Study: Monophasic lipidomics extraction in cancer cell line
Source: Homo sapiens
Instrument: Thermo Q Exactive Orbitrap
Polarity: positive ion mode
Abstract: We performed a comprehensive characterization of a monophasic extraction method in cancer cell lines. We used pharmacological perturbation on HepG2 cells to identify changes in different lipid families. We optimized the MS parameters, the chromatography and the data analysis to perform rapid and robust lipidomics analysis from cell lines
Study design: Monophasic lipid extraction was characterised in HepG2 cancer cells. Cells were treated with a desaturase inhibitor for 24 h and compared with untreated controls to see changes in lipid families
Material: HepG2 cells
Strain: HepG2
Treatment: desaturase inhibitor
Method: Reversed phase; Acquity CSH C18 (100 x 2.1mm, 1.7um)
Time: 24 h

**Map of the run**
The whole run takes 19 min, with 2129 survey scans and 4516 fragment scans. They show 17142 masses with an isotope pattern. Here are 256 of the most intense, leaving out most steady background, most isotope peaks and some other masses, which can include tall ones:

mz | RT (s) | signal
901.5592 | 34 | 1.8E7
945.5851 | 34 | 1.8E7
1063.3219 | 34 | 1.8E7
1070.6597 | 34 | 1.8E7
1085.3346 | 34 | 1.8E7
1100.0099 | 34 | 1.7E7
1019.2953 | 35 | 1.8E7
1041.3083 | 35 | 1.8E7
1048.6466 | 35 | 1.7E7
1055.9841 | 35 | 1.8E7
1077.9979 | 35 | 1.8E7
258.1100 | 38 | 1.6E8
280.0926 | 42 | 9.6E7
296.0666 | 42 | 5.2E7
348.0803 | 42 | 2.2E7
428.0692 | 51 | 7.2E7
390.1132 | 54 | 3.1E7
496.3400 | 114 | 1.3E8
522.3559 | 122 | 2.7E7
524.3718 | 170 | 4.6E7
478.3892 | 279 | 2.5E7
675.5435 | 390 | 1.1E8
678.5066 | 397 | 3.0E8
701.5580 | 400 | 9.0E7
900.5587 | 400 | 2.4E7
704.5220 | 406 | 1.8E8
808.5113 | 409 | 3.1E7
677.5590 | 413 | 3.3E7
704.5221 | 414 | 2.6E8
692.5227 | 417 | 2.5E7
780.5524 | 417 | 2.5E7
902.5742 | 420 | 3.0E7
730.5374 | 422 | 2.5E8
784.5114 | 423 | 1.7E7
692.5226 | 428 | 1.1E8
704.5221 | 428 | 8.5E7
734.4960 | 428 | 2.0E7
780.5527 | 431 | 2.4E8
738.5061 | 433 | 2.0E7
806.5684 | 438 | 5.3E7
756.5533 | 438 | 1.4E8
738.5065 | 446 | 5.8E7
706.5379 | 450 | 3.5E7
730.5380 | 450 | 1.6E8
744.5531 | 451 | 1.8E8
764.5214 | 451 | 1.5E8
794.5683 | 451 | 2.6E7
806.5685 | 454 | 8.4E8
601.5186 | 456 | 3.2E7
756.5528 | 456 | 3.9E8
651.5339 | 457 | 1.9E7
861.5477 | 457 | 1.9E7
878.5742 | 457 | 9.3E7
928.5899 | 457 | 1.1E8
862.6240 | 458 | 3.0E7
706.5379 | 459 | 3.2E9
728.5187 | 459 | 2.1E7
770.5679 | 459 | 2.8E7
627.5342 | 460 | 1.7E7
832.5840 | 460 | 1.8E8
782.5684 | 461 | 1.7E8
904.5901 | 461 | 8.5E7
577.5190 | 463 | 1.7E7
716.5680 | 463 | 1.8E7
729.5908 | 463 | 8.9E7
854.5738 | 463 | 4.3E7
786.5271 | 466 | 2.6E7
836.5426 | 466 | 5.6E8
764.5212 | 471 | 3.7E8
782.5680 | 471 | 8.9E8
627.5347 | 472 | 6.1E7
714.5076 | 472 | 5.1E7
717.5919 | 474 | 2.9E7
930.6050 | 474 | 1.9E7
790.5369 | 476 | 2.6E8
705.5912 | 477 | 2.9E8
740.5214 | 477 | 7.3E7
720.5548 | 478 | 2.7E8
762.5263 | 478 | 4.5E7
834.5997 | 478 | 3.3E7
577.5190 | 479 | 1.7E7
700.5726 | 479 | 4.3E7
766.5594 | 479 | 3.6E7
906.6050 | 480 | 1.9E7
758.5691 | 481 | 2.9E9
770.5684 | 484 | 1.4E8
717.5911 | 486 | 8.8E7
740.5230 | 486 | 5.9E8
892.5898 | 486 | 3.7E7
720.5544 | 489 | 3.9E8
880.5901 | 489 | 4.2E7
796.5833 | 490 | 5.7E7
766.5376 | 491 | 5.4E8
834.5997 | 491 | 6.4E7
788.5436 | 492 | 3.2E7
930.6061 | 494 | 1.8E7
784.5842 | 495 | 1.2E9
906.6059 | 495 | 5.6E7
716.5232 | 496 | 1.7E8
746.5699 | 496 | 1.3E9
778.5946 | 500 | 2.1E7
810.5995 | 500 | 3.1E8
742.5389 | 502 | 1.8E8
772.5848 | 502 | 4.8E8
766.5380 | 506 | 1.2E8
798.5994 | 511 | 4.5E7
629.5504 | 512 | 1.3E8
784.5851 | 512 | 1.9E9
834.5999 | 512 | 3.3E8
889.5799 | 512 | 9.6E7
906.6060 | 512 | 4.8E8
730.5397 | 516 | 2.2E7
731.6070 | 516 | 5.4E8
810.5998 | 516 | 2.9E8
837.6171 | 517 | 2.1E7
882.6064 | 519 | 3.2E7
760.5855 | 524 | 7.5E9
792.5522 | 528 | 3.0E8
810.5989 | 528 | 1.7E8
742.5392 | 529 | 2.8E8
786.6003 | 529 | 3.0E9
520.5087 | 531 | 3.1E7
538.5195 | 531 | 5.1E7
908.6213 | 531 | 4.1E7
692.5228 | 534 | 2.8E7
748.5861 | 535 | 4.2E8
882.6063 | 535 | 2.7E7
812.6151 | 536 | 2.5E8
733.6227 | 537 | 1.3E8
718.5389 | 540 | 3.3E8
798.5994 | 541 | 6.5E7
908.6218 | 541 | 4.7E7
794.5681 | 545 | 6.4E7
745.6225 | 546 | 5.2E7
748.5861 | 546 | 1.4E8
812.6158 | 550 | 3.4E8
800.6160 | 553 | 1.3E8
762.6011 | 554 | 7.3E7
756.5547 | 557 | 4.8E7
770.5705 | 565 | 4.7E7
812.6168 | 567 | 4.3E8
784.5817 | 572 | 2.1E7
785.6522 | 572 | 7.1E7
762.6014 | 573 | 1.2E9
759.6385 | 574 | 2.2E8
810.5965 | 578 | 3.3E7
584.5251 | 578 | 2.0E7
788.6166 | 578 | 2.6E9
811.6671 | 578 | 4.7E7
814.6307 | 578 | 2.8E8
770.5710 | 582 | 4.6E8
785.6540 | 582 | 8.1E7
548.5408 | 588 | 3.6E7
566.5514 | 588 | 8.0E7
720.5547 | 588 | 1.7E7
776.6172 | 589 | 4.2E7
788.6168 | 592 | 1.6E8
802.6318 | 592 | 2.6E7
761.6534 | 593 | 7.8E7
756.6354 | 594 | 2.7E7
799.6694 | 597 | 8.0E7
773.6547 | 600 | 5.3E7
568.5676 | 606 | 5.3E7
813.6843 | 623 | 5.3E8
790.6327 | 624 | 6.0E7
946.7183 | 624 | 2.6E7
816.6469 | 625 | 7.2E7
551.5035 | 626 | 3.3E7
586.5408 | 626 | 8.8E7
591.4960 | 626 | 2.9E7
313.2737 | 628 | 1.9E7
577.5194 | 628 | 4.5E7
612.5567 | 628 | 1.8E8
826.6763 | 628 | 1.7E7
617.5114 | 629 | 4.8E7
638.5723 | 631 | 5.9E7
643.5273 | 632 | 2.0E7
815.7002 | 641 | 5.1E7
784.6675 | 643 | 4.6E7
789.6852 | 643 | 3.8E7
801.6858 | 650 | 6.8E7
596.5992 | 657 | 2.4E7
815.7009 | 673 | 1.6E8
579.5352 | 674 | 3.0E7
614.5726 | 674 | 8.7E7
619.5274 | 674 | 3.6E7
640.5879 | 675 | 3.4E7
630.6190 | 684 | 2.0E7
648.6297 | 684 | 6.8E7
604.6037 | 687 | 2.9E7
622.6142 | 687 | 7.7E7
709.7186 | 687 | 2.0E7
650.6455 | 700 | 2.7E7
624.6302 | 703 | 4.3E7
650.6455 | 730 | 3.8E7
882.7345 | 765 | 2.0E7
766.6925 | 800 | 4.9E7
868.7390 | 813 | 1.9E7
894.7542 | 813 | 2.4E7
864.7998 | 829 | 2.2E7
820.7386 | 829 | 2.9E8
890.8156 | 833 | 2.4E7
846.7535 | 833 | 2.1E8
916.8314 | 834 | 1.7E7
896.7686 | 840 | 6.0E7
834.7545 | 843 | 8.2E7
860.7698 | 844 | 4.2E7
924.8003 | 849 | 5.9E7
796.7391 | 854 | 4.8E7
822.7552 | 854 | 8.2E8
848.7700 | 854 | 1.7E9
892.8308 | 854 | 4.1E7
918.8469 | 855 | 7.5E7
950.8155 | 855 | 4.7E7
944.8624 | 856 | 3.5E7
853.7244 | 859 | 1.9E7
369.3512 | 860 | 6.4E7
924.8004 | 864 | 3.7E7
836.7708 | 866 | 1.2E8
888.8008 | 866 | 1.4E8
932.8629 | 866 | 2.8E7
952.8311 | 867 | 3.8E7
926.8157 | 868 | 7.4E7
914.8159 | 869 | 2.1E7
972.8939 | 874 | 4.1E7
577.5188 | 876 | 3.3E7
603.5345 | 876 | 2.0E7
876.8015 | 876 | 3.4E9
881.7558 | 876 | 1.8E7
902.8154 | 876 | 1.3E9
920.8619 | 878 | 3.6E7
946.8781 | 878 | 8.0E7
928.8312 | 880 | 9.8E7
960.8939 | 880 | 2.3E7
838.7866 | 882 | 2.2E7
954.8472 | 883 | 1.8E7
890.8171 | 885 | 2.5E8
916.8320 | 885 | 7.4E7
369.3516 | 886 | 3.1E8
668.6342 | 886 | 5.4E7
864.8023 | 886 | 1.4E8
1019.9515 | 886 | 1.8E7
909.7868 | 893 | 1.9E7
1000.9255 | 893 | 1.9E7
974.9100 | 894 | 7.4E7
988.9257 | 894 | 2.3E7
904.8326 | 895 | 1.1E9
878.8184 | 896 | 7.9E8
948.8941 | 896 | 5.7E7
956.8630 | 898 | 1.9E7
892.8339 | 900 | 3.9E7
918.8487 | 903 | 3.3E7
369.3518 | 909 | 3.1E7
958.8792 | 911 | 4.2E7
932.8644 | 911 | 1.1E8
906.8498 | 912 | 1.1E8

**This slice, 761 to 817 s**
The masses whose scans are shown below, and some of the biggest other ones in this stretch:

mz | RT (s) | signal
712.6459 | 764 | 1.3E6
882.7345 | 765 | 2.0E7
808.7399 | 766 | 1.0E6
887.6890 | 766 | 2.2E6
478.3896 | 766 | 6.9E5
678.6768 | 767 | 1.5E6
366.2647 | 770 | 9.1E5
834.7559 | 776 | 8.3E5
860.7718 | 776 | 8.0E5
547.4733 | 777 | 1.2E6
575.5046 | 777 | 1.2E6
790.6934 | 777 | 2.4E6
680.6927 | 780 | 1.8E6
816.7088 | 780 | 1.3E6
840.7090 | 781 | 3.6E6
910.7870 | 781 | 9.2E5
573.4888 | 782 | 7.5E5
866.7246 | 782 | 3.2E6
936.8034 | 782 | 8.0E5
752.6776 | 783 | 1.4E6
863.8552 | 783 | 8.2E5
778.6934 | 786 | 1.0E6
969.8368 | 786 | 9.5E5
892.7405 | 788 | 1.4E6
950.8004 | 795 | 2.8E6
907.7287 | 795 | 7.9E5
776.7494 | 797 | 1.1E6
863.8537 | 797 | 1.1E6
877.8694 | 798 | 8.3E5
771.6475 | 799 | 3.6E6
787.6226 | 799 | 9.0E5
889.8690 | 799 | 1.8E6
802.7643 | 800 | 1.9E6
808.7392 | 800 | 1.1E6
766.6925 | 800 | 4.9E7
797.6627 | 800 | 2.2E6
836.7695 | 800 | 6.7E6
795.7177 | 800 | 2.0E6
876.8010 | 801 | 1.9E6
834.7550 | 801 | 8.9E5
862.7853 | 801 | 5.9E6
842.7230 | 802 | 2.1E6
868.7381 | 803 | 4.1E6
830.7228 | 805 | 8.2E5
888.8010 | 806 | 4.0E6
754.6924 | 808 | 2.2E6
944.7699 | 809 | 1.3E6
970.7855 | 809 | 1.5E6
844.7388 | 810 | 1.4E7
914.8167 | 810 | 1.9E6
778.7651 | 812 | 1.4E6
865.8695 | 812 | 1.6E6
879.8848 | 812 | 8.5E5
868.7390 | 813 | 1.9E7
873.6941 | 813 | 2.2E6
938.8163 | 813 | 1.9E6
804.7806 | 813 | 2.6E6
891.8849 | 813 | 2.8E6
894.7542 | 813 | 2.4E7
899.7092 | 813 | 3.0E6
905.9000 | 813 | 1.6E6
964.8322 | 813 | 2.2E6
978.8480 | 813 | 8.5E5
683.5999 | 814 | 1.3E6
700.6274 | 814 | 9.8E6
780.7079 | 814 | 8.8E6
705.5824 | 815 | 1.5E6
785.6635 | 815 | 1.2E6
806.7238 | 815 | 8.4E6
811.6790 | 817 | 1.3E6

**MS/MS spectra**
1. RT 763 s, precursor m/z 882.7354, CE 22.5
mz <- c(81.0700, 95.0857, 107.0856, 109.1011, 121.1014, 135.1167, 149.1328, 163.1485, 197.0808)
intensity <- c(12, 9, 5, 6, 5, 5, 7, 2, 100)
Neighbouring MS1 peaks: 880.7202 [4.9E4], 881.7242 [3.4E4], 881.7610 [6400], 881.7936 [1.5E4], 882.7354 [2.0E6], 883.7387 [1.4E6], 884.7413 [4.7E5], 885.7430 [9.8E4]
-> Likely Ubiquinol, COc1c(O)c(C)c(CC=C(C)CCC=C(C)CCC=C(C)CCC=C(C)CCC=C(C)CCC=C(C)CCC=C(C)CCC=C(C)CCC=C(C)CCC=C(C)C)c(O)c1OC (C59H92O4, [M+NH4]+). Likely class: Prenol lipids.
Possible structures for C59H92O4 [M+NH4]+ (probability):
- Ubiquinol, COc1c(O)c(C)c(CC=C(C)CCC=C(C)CCC=C(C)CCC=C(C)CCC=C(C)CCC=C(C)CCC=C(C)CCC=C(C)CCC=C(C)CCC=C(C)C)c(O)c1OC: 75%
- none of these: 25%
Peak assignments:
- 81.0700 C6H9+
- 95.0857 C7H11+
- 107.0856 C8H11+
- 109.1011 C8H13+
- 121.1014 C9H13+
- 135.1167 C10H15+
- 149.1328 C11H17+
- 197.0808 C10H13O4+ (*Cc1c(C)c(O)c(OC)c(OC)c1O)

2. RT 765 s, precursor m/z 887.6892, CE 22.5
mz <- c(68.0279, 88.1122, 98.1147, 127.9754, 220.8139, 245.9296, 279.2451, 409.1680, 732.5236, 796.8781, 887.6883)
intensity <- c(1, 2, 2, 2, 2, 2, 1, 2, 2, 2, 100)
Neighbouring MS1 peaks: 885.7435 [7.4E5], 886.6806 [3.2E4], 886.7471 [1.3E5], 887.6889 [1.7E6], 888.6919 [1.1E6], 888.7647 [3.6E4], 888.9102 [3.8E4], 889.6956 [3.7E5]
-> Appears at about the same time as scan 1, and together they fit one molecule, C59H92O4, as [M+NH4]+ there and [M+Na]+ here. That would make the ion C59H92NaO4+.

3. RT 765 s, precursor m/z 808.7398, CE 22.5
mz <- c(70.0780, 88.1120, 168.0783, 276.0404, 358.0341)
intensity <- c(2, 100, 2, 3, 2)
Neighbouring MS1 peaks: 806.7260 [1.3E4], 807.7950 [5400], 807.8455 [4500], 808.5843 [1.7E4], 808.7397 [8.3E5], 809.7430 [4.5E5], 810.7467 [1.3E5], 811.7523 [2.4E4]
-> Ion formula probably C50H98NO6+.
Peak assignments:
- 88.1120 C5H14N+

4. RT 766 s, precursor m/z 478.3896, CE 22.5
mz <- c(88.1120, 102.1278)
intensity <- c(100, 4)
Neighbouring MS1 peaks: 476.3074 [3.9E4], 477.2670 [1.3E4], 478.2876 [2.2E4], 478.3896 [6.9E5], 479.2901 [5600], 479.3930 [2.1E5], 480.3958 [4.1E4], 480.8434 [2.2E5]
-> Ion formula probably C29H52NO4+.
Peak assignments:
- 88.1120 C5H14N+

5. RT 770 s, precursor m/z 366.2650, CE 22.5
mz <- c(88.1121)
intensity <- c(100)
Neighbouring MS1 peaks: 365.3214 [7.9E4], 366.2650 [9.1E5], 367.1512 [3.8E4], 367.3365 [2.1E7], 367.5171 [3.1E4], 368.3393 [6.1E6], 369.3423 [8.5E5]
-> The ion is C21H36NO4+. A better scan would help confirm this.
Peak assignments:
- 88.1121 C5H14N+

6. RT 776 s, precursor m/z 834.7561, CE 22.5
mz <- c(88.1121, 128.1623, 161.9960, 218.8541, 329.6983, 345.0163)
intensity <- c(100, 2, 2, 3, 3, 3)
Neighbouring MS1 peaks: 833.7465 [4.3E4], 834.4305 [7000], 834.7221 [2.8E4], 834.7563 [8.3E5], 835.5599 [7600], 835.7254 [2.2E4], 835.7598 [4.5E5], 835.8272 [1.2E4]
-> Ion formula probably C52H100NO6+.

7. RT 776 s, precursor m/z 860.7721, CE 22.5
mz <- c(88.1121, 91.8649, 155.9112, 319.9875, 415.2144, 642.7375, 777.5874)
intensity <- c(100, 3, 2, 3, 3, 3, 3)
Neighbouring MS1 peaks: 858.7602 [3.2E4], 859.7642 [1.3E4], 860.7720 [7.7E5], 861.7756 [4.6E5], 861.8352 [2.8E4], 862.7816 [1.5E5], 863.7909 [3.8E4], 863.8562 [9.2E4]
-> Ion formula probably C54H102NO6+.

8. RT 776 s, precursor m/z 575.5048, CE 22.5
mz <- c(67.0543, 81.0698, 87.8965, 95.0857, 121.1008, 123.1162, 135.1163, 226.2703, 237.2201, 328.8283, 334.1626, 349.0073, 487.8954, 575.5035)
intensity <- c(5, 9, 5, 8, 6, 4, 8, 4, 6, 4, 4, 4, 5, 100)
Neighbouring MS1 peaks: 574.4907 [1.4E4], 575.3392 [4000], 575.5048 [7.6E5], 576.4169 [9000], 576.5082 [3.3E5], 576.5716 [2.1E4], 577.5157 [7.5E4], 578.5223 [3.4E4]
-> Ion formula probably C37H67O4+.
Peak assignments:
- 67.0543 C5H7+
- 81.0698 C6H9+
- 95.0857 C7H11+
- 121.1008 C9H13+
- 123.1162 C9H15+
- 135.1163 C10H15+
- 237.2201 C16H29O+
- 575.5035 precursor

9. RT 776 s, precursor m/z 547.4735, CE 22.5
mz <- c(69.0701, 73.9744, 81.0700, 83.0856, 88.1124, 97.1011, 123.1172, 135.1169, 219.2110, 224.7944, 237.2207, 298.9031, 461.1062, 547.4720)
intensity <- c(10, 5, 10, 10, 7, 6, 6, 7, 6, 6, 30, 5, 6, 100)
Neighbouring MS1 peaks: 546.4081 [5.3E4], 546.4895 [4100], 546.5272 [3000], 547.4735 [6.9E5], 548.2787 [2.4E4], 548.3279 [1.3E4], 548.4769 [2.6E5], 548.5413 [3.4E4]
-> Ion formula probably C35H63O4+. A better scan would help confirm this.
Peak assignments:
- 69.0701 C5H9+
- 81.0700 C6H9+
- 83.0856 C6H11+
- 97.1011 C7H13+
- 123.1172 C9H15+
- 135.1169 C10H15+
- 219.2110 C16H27+
- 237.2207 C16H29O+
- 547.4720 precursor

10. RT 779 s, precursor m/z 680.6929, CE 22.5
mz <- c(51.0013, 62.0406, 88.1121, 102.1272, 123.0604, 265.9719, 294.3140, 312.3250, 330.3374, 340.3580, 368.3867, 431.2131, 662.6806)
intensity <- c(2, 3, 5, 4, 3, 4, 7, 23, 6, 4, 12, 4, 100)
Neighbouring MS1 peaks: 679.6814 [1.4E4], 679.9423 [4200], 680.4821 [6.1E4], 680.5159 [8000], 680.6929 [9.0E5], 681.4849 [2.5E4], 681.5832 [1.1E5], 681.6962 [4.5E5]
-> Probably Cer 44:0;O2, C44H89NO3, as [M+H]+.
Peak assignments:
- 88.1121 C5H14N+
- 294.3140 C20H40N+
- 312.3250 C20H42NO+
- 330.3374 C20H44NO2+
- 368.3867 C24H50NO+
- 662.6806 C44H88NO2+ (loss of H2O)

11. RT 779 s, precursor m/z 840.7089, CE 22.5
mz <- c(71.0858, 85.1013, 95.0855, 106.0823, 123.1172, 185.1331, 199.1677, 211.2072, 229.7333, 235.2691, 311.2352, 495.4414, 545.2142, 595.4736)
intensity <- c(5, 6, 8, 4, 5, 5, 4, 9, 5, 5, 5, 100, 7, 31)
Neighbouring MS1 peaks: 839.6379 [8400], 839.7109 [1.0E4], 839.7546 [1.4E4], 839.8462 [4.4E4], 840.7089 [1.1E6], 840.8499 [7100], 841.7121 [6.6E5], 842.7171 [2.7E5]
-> Lipid: TG 50:6 (C53H90O6, [M+NH4]+).
Peak assignments:
- 71.0858 C5H11+
- 85.1013 C6H13+
- 95.0855 C7H11+
- 123.1172 C9H15+
- 185.1331 C14H17+
- 311.2352 C22H31O+
- 495.4414 C31H59O4+
- 595.4736 C39H63O4+

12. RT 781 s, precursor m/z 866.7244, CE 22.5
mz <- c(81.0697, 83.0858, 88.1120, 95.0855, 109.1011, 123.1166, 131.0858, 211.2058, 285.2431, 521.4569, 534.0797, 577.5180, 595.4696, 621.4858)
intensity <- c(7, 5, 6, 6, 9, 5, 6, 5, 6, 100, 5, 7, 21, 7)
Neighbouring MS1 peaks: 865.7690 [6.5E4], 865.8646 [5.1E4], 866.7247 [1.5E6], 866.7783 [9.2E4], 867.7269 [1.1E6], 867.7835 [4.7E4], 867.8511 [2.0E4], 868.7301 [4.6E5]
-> Lipid: TG 52:7 (C55H92O6, [M+NH4]+).
Peak assignments:
- 81.0697 C6H9+
- 83.0858 C6H11+
- 88.1120 C5H14N+
- 95.0855 C7H11+
- 109.1011 C8H13+
- 123.1166 C9H15+
- 131.0858 C10H11+
- 211.2058 C14H27O+
- 285.2431 C17H33O3+
- 521.4569 C33H61O4+
- 577.5180 C37H69O4+
- 595.4696 C39H63O4+
- 621.4858 C41H65O4+

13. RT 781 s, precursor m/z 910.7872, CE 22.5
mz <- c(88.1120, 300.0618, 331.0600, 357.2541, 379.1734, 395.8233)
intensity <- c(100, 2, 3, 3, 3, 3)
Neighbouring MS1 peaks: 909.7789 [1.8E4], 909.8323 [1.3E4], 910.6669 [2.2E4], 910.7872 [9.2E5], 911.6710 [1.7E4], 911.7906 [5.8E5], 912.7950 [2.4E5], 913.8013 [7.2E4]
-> Ion formula probably C58H104NO6+.

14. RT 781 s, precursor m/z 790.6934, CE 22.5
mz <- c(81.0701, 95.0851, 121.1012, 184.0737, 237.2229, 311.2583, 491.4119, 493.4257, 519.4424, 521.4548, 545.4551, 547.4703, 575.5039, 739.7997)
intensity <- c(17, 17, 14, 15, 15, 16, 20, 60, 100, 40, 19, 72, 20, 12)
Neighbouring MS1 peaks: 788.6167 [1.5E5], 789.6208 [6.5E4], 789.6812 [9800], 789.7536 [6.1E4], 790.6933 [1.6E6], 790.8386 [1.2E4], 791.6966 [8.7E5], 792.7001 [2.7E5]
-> Level 3: TG 46:3 | C49H88O6 | [M+NH4]+.
Peak assignments:
- 81.0701 C6H9+
- 95.0851 C7H11+
- 121.1012 C9H13+
- 311.2583 C19H35O3+
- 491.4119 C31H55O4+
- 493.4257 C31H57O4+
- 519.4424 C33H59O4+
- 521.4548 C33H61O4+
- 545.4551 C35H61O4+
- 547.4703 C35H63O4+
- 575.5039 C37H67O4+

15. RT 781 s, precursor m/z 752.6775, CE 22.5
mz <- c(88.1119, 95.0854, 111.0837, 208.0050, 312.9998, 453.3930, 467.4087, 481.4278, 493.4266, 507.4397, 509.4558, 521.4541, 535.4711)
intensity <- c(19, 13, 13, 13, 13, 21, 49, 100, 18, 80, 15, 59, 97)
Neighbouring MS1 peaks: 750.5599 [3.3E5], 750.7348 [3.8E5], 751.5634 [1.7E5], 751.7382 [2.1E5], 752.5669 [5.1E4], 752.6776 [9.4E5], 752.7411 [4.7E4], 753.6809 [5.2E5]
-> The ion is C46H90NO6+.
Peak assignments:
- 95.0854 C7H11+
- 453.3930 C28H53O4+
- 467.4087 C29H55O4+
- 481.4278 C30H57O4+
- 493.4266 C31H57O4+
- 507.4397 C32H59O4+
- 509.4558 C32H61O4+
- 521.4541 C33H61O4+
- 535.4711 C34H63O4+

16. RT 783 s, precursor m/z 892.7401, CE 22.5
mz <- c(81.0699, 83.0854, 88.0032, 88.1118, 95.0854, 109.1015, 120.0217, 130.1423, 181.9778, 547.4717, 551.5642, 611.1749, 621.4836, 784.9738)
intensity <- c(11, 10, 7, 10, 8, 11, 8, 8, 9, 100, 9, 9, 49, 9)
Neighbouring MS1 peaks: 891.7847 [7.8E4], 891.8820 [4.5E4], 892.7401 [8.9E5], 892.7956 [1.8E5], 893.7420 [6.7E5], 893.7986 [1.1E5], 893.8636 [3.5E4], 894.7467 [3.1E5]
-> triacylglycerol; TG 54:8; C57H94O6; [M+NH4]+. Sum composition; the individual chains are not resolved.
Peak assignments:
- 81.0699 C6H9+
- 83.0854 C6H11+
- 88.0032 C2H2NO3+
- 88.1118 C5H14N+
- 95.0854 C7H11+
- 109.1015 C8H13+
- 547.4717 C35H63O4+

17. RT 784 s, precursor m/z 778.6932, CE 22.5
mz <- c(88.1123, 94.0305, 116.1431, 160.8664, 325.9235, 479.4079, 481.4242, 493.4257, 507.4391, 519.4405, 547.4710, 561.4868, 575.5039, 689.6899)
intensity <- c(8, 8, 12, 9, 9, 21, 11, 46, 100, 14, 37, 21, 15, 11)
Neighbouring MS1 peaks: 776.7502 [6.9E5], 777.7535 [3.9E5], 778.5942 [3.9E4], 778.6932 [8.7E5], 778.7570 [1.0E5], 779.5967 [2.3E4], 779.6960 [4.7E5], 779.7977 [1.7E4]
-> The ion is C48H92NO6+.
Peak assignments:
- 479.4079 C30H55O4+
- 481.4242 C30H57O4+
- 493.4257 C31H57O4+
- 507.4391 C32H59O4+
- 519.4405 C33H59O4+
- 547.4710 C35H63O4+
- 561.4868 C36H65O4+
- 575.5039 C37H67O4+

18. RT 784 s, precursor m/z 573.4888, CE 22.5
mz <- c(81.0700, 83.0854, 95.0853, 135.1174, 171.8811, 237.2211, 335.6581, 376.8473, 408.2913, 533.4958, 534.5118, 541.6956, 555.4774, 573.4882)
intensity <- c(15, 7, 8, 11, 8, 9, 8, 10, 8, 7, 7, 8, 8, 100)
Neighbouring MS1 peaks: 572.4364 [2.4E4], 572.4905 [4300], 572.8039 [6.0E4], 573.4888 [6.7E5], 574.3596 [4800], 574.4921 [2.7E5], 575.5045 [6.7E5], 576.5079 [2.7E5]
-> Ion formula probably C37H65O4+.
Possible structures for C37H64O4 [M+H]+ (probability):
- CCCCCCCCCCCC=CCC1OC1CCC1OC1CCCCCCCCCCCCC1=CC(C)OC1=O: 10%
- CCCCCCCCCCCCCCCC=CCCC1OC1C1OC1CCCCCCCCCC1=CC(C)OC1=O: 8%
- Dieporeticenin, CCCCCCCCCCC=CCCC1OC1CCC1OC1CCCCCCCCCCCCC1=CC(C)OC1=O: 6%
- none of these: 76%
Peak assignments:
- 81.0700 C6H9+
- 83.0854 C6H11+
- 95.0853 C7H11+
- 135.1174 C10H15+
- 237.2211 C16H29O+
- 555.4774 C37H63O3+ (loss of H2O)
- 573.4882 precursor

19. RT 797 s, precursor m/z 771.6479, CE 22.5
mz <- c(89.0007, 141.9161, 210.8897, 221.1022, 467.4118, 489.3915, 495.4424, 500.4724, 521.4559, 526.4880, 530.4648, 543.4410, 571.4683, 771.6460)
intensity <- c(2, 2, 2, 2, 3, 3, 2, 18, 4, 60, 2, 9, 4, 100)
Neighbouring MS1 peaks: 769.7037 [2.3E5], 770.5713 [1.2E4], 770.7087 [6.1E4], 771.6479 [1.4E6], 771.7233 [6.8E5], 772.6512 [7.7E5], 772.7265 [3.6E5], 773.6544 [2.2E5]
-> The ion is C47H88NaO6+. Another ion of the same compound would help confirm this.

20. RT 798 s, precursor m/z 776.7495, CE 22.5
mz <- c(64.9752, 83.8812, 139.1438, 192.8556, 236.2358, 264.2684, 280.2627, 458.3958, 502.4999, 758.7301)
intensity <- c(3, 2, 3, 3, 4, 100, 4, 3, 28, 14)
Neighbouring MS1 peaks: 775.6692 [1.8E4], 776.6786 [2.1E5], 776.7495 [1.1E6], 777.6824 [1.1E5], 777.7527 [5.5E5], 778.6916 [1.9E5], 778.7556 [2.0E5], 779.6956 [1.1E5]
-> Ion C50H98NO4+, likely [M+H]+ of C50H97NO4; structure open.
Possible structures for C50H97NO4 [M+H]+ (probability):
- CCCCCCCCCCCCCC=CC(O)C(COC(=O)CCCCCCCCCCCCCCC)NC(=O)CCCCCCCCCCCCCCC: 46%
- CCCCCCCCCCCCCC=CC(O)C(CO)N(C(=O)CCCCCCCCCCCCCCC)C(=O)CCCCCCCCCCCCCCC: 4%
- none of these: 50%
Peak assignments:
- 264.2684 C18H34N+
- 280.2627 C18H34NO+
- 502.4999 C34H64NO+

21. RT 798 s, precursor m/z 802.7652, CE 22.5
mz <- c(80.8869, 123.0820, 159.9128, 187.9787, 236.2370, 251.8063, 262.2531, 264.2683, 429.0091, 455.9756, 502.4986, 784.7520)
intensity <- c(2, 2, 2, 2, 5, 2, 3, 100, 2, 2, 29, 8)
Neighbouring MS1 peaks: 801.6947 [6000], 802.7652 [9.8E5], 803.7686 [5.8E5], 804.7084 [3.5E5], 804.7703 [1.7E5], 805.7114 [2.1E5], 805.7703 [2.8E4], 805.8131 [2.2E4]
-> Ion C52H100NO4+, likely [M+H]+ of C52H99NO4; structure open.
Possible structures for C52H99NO4 [M+H]+ (probability):
- CCCCCCCCC=CCCCCCCCC(=O)OCC(NC(=O)CCCCCCCCCCCCCCC)C(O)C=CCCCCCCCCCCCCC: 45%
- CCCCCCCCC=CCCCCCCCC(=O)NC(COC(=O)CCCCCCCCCCCCCCC)C(O)C=CCCCCCCCCCCCCC: 7%
- none of these: 48%
Peak assignments:
- 236.2370 C16H30N+
- 264.2683 C18H34N+
- 502.4986 C34H64NO+
- 784.7520 C52H98NO3+ (loss of H2O)

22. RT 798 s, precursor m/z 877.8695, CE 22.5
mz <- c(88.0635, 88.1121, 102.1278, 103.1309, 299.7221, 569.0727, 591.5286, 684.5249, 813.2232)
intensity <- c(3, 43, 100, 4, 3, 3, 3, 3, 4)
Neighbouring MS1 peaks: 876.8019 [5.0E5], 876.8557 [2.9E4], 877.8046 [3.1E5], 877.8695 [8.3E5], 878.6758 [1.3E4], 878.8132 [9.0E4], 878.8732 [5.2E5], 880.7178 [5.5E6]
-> Fragments with one fitting formula: 102.1278 C6H16N+, 88.1121 C5H14N+.

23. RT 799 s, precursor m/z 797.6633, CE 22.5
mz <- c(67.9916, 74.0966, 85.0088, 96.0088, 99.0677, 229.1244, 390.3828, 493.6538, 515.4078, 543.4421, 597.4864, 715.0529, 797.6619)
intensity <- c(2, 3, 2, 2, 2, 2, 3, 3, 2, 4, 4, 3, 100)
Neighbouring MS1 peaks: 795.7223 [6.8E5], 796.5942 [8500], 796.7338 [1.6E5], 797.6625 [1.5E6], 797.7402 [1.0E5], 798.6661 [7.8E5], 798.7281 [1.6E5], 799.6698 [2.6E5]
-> Ion formula probably C49H90NaO6+. A better scan would help confirm this.

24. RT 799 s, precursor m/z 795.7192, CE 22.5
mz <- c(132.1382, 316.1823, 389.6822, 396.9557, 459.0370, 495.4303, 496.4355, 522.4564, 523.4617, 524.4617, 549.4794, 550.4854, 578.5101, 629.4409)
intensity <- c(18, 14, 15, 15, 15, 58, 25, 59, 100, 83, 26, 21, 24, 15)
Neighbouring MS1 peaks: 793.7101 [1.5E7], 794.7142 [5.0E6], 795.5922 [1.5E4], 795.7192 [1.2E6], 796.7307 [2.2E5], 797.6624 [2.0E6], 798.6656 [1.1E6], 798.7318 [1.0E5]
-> Ion formula probably C48H95N2O6+.

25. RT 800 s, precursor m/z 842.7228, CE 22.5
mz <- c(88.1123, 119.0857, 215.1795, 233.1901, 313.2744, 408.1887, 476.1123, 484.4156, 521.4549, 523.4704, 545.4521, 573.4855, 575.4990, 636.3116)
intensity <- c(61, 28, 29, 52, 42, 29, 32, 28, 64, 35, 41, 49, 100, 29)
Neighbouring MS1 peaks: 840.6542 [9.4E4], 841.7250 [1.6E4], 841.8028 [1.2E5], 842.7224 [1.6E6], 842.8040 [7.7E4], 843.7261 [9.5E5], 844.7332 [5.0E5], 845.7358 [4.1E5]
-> The ion is C53H96NO6+.
Peak assignments:
- 119.0857 C9H11+
- 215.1795 C16H23+
- 233.1901 C16H25O+
- 313.2744 C19H37O3+
- 484.4156 C32H54NO2+
- 521.4549 C33H61O4+
- 523.4704 C33H63O4+
- 573.4855 C37H65O4+

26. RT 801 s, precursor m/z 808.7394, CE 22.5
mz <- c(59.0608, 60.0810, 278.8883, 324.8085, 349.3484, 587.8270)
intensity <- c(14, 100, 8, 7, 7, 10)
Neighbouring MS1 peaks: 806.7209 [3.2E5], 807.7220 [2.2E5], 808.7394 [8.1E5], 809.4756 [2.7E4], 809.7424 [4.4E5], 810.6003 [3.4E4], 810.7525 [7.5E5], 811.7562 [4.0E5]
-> Ion formula probably C50H98NO6+.
Peak assignments:
- 60.0810 C3H10N+
- 349.3484 C24H45O+

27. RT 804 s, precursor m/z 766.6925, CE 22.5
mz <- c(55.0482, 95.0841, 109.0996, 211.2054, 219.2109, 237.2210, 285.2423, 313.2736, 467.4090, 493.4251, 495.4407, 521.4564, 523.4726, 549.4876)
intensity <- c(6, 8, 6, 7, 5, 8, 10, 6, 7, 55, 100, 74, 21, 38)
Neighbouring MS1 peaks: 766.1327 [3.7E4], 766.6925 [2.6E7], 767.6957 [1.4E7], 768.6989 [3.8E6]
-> Comes out with scan 19, and together they fit one molecule, C47H88O6, as [M+Na]+ there and [M+NH4]+ here. [M+NH4]+ of TG 44:1, C47H88O6 (rule-based lipid annotation).
Peak assignments:
- 211.2054 C14H27O+
- 219.2109 C16H27+
- 237.2210 C16H29O+
- 285.2423 C17H33O3+
- 313.2736 C19H37O3+
- 467.4090 C29H55O4+
- 493.4251 C31H57O4+
- 495.4407 C31H59O4+
- 521.4564 C33H61O4+
- 523.4726 C33H63O4+
- 549.4876 C35H65O4+

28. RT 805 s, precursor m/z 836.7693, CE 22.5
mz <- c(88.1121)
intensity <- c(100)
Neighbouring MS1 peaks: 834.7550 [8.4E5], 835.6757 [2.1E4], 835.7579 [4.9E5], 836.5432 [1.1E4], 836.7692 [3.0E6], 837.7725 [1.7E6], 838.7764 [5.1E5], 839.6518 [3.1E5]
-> Ion formula probably C52H102NO6+.

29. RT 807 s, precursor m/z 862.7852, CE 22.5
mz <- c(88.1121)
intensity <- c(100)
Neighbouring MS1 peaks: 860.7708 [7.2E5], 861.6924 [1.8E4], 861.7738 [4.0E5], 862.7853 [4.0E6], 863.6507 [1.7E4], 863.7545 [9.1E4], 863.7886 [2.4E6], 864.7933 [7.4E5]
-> Ion formula probably C54H104NO6+. A better scan would help confirm this.
Peak assignments:
- 88.1121 C5H14N+

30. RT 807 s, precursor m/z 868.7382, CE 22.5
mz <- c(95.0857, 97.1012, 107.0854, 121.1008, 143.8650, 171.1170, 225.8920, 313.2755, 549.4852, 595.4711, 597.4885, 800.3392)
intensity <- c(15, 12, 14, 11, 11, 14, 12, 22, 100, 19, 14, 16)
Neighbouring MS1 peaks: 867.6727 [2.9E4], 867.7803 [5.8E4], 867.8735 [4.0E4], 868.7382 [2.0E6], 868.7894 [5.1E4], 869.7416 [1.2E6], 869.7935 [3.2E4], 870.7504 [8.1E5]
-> triacylglycerol; TG 52:6; C55H94O6; [M+NH4]+.
Peak assignments:
- 95.0857 C7H11+
- 97.1012 C7H13+
- 107.0854 C8H11+
- 121.1008 C9H13+
- 171.1170 C13H15+
- 313.2755 C19H37O3+
- 549.4852 C35H65O4+
- 595.4711 C39H63O4+
- 597.4885 C39H65O4+

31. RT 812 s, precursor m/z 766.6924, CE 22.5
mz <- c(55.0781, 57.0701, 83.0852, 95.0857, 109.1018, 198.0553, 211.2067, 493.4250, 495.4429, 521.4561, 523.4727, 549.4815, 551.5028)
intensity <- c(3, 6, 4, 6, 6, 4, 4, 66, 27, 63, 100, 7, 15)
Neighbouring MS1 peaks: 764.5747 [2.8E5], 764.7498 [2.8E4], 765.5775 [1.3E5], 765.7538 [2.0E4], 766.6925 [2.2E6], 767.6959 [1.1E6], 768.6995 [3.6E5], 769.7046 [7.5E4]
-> This mass peaks at the same time as that of scan 19, and together they fit one molecule, C47H88O6, as [M+Na]+ there and [M+NH4]+ here. triacylglycerol; TG 44:1; C47H88O6; [M+NH4]+.
Peak assignments:
- 57.0701 C4H9+
- 95.0857 C7H11+
- 109.1018 C8H13+
- 493.4250 C31H57O4+
- 495.4429 C31H59O4+
- 521.4561 C33H61O4+
- 523.4727 C33H63O4+
- 551.5028 C35H67O4+

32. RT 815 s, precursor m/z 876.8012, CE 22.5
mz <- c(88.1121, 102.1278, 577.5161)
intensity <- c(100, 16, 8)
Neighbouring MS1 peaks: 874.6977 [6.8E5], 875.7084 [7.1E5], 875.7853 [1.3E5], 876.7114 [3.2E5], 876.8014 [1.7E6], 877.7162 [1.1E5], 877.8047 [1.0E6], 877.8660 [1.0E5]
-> Ion formula probably C55H106NO6+.
Peak assignments:
- 577.5161 C37H69O4+

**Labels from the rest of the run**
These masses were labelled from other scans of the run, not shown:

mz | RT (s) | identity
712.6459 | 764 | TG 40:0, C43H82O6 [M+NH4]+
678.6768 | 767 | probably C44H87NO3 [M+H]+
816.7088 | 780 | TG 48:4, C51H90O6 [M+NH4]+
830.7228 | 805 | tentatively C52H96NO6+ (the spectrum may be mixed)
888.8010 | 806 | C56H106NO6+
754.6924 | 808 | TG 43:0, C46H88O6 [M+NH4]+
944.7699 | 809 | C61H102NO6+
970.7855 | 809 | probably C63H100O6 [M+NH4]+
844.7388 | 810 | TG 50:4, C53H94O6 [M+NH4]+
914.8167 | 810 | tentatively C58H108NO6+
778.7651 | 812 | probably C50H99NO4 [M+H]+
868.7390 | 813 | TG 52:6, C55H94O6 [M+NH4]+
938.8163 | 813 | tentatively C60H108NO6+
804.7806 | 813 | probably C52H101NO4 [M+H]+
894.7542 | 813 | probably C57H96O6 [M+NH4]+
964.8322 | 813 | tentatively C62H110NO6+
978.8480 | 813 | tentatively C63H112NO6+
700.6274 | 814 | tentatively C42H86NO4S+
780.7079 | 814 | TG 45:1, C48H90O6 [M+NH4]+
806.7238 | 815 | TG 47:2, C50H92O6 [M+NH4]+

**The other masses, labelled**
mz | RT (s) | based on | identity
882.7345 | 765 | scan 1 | likely Ubiquinol, C59H92O4 [M+NH4]+
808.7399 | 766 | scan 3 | tentatively C50H98NO6+
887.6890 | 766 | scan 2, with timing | probably [M+Na]+ of the molecule that gives 882.7345 (likely Ubiquinol)
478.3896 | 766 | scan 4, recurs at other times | tentatively C29H52NO4+ (perhaps background, or a peak's tail)
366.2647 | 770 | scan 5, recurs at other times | probably C21H36NO4+ (perhaps background, or a peak's tail)
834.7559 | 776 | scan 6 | tentatively C52H100NO6+
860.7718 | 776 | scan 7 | tentatively C54H102NO6+
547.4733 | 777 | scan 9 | tentatively C35H63O4+
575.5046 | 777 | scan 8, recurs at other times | tentatively C37H67O4+ (perhaps background, or a peak's tail)
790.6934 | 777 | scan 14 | TG 46:3, C49H88O6 [M+NH4]+
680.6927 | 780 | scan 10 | likely Cer 44:0;O2, C44H89NO3 [M+H]+
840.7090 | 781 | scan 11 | TG 50:6, C53H90O6 [M+NH4]+
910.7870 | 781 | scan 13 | tentatively C58H104NO6+
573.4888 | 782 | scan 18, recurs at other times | tentatively C37H65O4+ (perhaps background, or a peak's tail)
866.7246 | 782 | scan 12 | TG 52:7, C55H92O6 [M+NH4]+
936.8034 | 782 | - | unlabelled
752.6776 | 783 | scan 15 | C46H90NO6+
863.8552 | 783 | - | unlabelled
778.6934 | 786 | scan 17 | C48H92NO6+
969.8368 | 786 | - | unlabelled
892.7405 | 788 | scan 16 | TG 54:8, C57H94O6 [M+NH4]+
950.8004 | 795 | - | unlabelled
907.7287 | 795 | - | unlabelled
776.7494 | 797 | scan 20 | probably C50H97NO4 [M+H]+
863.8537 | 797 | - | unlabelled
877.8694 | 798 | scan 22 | unlabelled
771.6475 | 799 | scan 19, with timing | probably [M+Na]+ of the molecule that gives 766.6925 (TG 44:1)
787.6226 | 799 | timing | probably [M+K]+ of the molecule that gives 766.6925 (TG 44:1)
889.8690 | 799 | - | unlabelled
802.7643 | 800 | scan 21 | probably C52H99NO4 [M+H]+
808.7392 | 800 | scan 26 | tentatively C50H98NO6+
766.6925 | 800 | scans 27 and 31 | TG 44:1, C47H88O6 [M+NH4]+
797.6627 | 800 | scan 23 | tentatively C49H90NaO6+
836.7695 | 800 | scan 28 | tentatively C52H102NO6+
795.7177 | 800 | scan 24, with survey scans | probably an isotope peak of 792.7077, and not the ion that its scan alone suggests
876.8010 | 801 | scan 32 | tentatively C55H106NO6+
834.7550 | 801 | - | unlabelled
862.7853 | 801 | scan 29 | tentatively C54H104NO6+
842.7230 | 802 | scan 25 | C53H96NO6+
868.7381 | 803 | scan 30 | TG 52:6, C55H94O6 [M+NH4]+
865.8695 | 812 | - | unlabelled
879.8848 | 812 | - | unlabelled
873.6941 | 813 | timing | probably [M+Na]+ of the molecule that gives 868.7390 (TG 52:6)
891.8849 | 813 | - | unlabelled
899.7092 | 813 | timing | probably [M+Na]+ of the molecule that gives 894.7542 (C57H96O6)
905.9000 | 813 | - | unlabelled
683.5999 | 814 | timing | probably [M+H]+ of the molecule that gives 700.6274 (tentatively C42H82O4S)
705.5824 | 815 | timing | probably [M+Na]+ of the molecule that gives 700.6274 (tentatively C42H82O4S)
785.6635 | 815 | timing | probably [M+Na]+ of the molecule that gives 780.7079 (TG 45:1)
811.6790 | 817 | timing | probably [M+Na]+ of the molecule that gives 806.7238 (TG 47:2)

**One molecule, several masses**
- At 765 s, 2 masses probably come from one molecule, likely Ubiquinol (C59H92O4): 882.7345 [M+NH4]+ and 887.6890 [M+Na]+.
- At 800 s, 3 masses probably come from one molecule, TG 44:1 (C47H88O6): 766.6925 [M+NH4]+, 771.6475 [M+Na]+ and 787.6226 [M+K]+.
- At 813 s, 2 masses probably come from one molecule, TG 52:6 (C55H94O6): 868.7390 [M+NH4]+ and 873.6941 [M+Na]+.
- At 813 s, 2 masses probably come from one molecule, C57H96O6: 894.7542 [M+NH4]+ and 899.7092 [M+Na]+.
- At 814 s, 2 masses probably come from one molecule, TG 45:1 (C48H90O6): 780.7079 [M+NH4]+ and 785.6635 [M+Na]+.
- At 814 s, 3 masses probably come from one molecule, C42H82O4S: 700.6274 [M+NH4]+, 683.5999 [M+H]+ and 705.5824 [M+Na]+.
- At 815 s, 2 masses probably come from one molecule, TG 47:2 (C50H92O6): 806.7238 [M+NH4]+ and 811.6790 [M+Na]+.